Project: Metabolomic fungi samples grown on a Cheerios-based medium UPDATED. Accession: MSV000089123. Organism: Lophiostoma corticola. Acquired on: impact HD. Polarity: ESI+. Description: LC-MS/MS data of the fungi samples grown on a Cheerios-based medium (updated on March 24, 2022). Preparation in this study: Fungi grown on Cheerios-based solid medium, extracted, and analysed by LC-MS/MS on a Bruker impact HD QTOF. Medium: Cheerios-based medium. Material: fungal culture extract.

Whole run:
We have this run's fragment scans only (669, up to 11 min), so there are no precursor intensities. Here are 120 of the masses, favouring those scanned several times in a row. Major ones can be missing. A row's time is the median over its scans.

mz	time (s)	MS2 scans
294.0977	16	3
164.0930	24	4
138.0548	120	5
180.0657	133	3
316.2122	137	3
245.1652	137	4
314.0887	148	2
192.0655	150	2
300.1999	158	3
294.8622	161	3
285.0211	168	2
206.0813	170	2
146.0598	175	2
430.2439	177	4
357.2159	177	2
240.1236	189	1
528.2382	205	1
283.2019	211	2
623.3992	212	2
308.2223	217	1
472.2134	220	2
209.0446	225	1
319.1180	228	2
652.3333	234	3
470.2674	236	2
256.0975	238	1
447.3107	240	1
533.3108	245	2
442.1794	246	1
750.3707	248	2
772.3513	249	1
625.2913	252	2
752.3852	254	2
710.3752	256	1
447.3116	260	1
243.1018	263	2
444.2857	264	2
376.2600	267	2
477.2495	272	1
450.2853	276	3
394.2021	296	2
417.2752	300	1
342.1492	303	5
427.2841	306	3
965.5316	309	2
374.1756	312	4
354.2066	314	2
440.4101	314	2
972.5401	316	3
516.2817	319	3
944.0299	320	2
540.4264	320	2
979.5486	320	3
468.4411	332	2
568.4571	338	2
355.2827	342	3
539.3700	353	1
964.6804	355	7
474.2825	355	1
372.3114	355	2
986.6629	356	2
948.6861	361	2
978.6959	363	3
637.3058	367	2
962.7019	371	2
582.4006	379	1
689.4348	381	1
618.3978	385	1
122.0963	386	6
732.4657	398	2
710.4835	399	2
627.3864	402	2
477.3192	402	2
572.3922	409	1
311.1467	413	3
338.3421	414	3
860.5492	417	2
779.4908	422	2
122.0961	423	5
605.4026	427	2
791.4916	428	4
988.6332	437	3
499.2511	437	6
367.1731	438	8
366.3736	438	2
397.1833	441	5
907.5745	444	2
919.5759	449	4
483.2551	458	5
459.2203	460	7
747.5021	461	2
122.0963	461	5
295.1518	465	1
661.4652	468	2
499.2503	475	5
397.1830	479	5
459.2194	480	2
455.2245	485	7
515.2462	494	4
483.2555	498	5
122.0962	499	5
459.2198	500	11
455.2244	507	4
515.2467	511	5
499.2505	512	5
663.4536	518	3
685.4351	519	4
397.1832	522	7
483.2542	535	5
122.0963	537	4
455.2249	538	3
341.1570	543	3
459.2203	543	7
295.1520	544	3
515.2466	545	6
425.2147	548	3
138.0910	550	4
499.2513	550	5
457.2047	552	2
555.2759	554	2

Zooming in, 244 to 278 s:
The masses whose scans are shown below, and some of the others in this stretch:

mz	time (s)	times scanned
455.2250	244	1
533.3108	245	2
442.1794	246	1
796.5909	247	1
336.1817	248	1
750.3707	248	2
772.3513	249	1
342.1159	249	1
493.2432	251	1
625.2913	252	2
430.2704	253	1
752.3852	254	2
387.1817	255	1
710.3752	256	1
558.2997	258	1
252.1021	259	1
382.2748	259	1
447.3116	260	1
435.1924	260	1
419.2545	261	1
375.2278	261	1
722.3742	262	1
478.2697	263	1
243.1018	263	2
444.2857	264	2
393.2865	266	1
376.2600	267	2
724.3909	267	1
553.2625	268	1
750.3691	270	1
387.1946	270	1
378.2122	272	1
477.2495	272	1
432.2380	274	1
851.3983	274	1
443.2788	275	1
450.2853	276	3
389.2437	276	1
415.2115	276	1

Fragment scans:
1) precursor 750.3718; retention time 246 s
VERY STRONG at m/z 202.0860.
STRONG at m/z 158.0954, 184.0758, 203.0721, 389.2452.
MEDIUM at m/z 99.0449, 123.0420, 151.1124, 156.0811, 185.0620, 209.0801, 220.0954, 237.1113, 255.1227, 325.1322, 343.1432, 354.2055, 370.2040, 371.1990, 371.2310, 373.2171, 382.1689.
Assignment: Small ions: 156.0811 C11H10N+, 151.1124 C10H15O+.

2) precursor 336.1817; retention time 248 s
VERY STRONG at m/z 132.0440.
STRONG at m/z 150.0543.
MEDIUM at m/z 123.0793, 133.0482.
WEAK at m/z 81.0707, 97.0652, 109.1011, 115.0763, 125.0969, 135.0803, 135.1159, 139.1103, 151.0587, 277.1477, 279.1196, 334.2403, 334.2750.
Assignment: Small ions: 135.0803 C9H11O+, 109.1011 C8H13+, 97.0652 C6H9O+.

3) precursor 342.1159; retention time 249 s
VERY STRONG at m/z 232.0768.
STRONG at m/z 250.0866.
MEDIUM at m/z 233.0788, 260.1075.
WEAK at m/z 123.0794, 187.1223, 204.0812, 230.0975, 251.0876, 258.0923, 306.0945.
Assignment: Candidate ion formulas, none certain: C19H20NO3S+ 0.70. The first would be C19H19NO3S as [M+H]+. Assuming C19H20NO3S+: assigned product ions: 306.0945 C19H16NOS+, 260.1075 C18H14NO+, 258.0923 C18H12NO+, 250.0866 C16H12NO2+, 232.0768 C16H10NO+, 204.0812 C15H10N+.

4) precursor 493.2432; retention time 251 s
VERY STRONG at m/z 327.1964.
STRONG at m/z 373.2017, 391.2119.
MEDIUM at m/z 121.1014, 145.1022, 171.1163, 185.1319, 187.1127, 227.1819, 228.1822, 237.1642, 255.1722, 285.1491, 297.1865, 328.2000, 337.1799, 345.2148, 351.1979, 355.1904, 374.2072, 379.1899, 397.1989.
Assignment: C26H37O9+; most likely C26H36O9 as [M+H]+. No structure assigned.
Peaks:
  121.1014 C9H13+
  145.1022 C11H13+
  171.1163 C13H15+
  185.1319 C14H17+
  187.1127 C13H15O+
  237.1642 C18H21+
  285.1491 C18H21O3+
  327.1964 C21H27O3+ (loss of C5H10O6)
  355.1904 C22H27O4+ (loss of C4H10O5)
  373.2017 C22H29O5+ (loss of C4H8O4)
  379.1899 C24H27O4+
  391.2119 C22H31O6+ (loss of C4H6O3)

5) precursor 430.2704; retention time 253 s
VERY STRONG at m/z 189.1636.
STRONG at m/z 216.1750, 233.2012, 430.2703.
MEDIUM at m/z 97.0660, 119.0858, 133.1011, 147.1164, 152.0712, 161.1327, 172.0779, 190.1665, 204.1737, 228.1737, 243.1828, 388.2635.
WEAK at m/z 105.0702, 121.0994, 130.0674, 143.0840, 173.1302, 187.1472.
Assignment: Tentative composition C24H36N3O4+.
Peaks:
  105.0702 C8H9+
  119.0858 C9H11+
  133.1011 C10H13+
  147.1164 C11H15+
  152.0712 C8H10NO2+
  161.1327 C12H17+
  189.1636 C14H21+
  216.1750 C15H22N+
  233.2012 C15H25N2+ (loss of C9H11NO4)

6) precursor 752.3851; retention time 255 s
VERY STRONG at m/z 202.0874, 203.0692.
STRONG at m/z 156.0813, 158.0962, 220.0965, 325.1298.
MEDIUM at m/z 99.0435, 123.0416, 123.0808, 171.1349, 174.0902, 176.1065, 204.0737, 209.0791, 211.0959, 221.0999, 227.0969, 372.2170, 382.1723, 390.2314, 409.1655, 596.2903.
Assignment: Small ions: 158.0962 C11H12N+, 156.0813 C11H10N+.

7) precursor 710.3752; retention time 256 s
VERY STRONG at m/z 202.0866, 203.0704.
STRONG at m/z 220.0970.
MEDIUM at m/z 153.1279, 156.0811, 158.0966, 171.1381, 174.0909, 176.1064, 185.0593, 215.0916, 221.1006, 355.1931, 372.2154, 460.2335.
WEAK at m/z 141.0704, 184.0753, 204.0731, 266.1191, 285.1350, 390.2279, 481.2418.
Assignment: Candidate ion formulas, none certain: C36H56NO13+ 0.58. The first would be C36H52O13 as [M+NH4]+. Assuming C36H56NO13+: assigned product ions: 481.2418 C25H37O9+, 460.2335 C25H34NO7+, 390.2279 C22H32NO5+, 220.0970 C12H14NO3+, 215.0916 C10H15O5+, 203.0704 C12H11O3+, 202.0866 C12H12NO2+, 185.0593 C12H9O2+, 184.0753 C12H10NO+, 176.1064 C11H14NO+, 174.0909 C11H12NO+, 171.1381 C10H19O2+, 158.0966 C11H12N+, 156.0811 C11H10N+, 153.1279 C10H17O+, 141.0704 C11H9+.

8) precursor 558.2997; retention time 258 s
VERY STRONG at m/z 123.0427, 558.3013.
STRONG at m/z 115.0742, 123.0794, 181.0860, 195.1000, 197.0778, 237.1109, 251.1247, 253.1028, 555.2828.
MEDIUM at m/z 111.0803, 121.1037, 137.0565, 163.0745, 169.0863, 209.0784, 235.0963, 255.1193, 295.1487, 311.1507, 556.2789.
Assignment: Small ions: 169.0863 C9H13O3+, 111.0803 C7H11O+.

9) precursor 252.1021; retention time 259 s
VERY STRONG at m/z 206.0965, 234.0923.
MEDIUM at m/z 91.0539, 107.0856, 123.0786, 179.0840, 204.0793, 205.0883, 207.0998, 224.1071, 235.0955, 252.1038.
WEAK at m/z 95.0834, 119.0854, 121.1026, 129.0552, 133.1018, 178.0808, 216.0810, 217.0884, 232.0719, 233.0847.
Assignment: C16H14NO2+; most likely C16H13NO2 as [M+H]+. No structure assigned.
Peaks:
  91.0539 C7H7+ (loss of C9H7NO2)
  205.0883 C15H11N+•
  206.0965 C15H12N+ (loss of CH2O2)
  216.0810 C16H10N+ (loss of 2 H2O)
  224.1071 C15H14NO+ (loss of CO)
  234.0923 C16H12NO+ (loss of H2O)
  252.1038 precursor

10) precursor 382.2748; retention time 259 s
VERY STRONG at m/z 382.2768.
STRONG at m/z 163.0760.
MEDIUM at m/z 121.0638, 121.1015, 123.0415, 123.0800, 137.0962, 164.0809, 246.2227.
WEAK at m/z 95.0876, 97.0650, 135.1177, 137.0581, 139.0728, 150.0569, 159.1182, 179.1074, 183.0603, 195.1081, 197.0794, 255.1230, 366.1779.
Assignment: Candidate ion formulas, none certain: C25H36NO2+ 0.70. Assuming C25H36NO2+: assigned product ions: 246.2227 C17H28N+, 179.1074 C11H15O2+, 163.0760 C10H11O2+, 137.0962 C9H13O+, 135.1177 C10H15+, 121.1015 C9H13+, 97.0650 C6H9O+.

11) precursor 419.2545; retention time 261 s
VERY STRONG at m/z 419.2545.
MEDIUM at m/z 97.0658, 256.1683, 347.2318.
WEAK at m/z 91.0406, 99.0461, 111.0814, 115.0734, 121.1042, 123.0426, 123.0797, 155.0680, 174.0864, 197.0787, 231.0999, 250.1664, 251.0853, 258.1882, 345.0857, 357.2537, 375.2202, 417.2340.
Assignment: No annotation.

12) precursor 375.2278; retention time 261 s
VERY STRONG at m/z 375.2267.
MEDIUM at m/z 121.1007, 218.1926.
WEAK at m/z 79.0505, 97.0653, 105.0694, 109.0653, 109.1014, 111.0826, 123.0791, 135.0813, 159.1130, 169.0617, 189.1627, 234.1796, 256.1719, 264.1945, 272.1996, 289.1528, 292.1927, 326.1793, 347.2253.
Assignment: Small ions: 159.1130 C7H15N2O2+, 121.1007 C9H13+, 109.1014 C8H13+, 109.0653 C7H9O+, 105.0694 C8H9+, 97.0653 C6H9O+.

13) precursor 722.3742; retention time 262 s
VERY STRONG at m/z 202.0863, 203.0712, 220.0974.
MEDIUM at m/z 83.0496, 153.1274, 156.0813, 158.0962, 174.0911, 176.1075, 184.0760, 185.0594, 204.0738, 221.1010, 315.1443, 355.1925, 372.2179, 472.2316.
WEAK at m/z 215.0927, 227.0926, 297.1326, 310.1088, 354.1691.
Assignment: Small ions: 158.0962 C11H12N+, 156.0813 C11H10N+, 153.1274 C10H17O+, 83.0496 C5H7O+.

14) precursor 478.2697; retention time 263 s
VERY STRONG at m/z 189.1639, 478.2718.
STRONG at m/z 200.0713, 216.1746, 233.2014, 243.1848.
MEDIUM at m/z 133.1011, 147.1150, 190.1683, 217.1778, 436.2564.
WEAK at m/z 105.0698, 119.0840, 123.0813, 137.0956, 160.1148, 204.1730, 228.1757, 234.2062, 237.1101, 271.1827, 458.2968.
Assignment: Tentative composition C28H36N3O4+.
Peaks:
  105.0698 C8H9+
  133.1011 C10H13+
  137.0956 C9H13O+
  189.1639 C14H21+
  200.0713 C12H10NO2+
  216.1746 C15H22N+
  228.1757 C16H22N+
  233.2014 C15H25N2+
  243.1848 C16H23N2+
  478.2718 precursor

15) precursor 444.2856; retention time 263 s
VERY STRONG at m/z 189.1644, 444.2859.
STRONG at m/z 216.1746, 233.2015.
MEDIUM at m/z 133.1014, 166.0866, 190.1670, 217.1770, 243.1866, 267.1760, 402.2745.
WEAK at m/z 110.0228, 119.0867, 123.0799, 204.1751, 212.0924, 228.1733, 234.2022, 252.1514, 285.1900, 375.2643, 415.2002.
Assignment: Mass differences fit C2H2O to 402.2745. Small ions: 166.0866 C9H12NO2+, 133.1014 C10H13+.

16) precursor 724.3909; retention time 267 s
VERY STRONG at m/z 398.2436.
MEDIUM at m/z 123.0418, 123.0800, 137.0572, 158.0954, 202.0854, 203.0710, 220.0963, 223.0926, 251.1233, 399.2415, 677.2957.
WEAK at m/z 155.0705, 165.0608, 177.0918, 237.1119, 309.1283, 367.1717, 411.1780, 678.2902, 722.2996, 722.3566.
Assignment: Small ions: 155.0705 C8H11O3+.

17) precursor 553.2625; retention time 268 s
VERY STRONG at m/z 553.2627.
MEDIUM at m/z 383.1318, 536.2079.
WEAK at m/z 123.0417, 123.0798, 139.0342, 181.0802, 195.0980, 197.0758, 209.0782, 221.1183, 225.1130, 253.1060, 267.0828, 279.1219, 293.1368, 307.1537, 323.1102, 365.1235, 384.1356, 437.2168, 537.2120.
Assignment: Tentative composition C26H42NaO11+.

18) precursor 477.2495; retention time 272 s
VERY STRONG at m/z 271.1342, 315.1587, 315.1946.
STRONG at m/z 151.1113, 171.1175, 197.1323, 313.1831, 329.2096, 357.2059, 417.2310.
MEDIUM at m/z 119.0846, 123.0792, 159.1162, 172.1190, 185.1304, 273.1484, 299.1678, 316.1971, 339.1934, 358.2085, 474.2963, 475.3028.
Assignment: Tentative composition C26H37O8+.
Peaks:
  119.0846 C9H11+
  151.1113 C10H15O+
  159.1162 C12H15+
  171.1175 C13H15+
  197.1323 C15H17+
  273.1484 C17H21O3+
  315.1587 C19H23O4+ (loss of C7H14O4)
  315.1946 C20H27O3+ (loss of C6H10O5)
  357.2059 C22H29O4+ (loss of C4H8O4)

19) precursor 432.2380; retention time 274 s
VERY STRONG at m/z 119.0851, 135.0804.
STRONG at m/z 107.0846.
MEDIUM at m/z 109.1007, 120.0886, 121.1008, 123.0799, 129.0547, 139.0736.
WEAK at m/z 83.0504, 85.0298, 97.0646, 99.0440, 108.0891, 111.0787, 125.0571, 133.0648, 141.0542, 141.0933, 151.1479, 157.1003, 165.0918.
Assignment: Ion formula C24H34NO6+; adduct and structure open.
Peaks:
  97.0646 C6H9O+
  99.0440 C5H7O2+
  107.0846 C8H11+
  109.1007 C8H13+
  119.0851 C9H11+
  121.1008 C9H13+
  129.0547 C6H9O3+
  133.0648 C9H9O+
  135.0804 C9H11O+
  141.0542 C7H9O3+
  151.1479 C11H19+
  157.1003 C12H13+
  165.0918 C10H13O2+

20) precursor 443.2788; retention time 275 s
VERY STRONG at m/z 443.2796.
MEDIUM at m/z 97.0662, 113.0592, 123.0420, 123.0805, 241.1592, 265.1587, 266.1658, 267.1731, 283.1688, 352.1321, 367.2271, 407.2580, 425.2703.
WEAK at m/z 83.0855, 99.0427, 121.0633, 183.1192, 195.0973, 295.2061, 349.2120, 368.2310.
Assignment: Ion formula C27H39O5+; adduct and structure open.
Peaks:
  83.0855 C6H11+
  113.0592 C6H9O2+
  241.1592 C17H21O+
  265.1587 C19H21O+ (loss of C8H18O4)
  266.1658 C19H22O+•
  283.1688 C19H23O2+ (loss of C8H16O3)
  295.2061 C21H27O+ (loss of C6H12O4)
  367.2271 C24H31O3+ (loss of C3H8O2)
  407.2580 C27H35O3+ (loss of 2 H2O)
  425.2703 C27H37O4+ (loss of H2O)
  443.2796 precursor

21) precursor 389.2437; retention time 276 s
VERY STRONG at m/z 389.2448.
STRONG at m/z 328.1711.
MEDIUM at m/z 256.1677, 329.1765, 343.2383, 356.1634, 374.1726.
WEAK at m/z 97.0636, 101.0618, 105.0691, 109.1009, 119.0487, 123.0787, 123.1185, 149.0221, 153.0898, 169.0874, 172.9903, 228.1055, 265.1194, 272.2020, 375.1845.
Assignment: Mass differences fit CH2O2 to 343.2383. Small ions: 109.1009 C8H13+.

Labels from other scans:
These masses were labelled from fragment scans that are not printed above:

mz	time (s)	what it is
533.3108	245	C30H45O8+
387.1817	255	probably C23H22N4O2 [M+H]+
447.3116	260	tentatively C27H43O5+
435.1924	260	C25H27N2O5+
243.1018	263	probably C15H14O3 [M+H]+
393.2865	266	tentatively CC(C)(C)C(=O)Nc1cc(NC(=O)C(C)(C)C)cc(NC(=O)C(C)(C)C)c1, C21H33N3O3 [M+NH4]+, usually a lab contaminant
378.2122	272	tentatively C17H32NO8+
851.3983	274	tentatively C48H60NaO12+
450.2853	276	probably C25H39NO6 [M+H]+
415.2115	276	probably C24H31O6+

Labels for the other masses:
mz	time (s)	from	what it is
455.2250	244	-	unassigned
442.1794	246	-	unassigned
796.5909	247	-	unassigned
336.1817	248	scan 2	unassigned
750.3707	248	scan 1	unassigned
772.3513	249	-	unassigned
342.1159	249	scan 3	unassigned
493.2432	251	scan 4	probably C26H36O9 [M+H]+
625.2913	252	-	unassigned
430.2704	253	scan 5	tentatively C24H36N3O4+
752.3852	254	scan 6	unassigned
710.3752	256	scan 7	unassigned
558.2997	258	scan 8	unassigned
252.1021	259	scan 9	probably C16H13NO2 [M+H]+
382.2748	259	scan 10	unassigned
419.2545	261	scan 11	unassigned
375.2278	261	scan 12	unassigned
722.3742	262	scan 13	unassigned
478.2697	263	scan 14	tentatively C28H36N3O4+
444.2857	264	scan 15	unassigned
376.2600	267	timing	probably [M+H]+ of the molecule that gives 393.2865 (C21H33N3O3), usually a lab contaminant
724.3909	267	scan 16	unassigned
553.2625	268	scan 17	tentatively C26H42NaO11+
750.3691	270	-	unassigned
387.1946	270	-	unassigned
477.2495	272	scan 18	tentatively C26H37O8+
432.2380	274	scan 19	C24H34NO6+
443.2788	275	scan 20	C27H39O5+
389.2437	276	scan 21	unassigned

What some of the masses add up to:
- At 266 s, 2 masses probably come from one molecule, tentatively CC(C)(C)C(=O)Nc1cc(NC(=O)C(C)(C)C)cc(NC(=O)C(C)(C)C)c1 (C21H33N3O3), usually a lab contaminant: 393.2865 [M+NH4]+ and 376.2600 [M+H]+.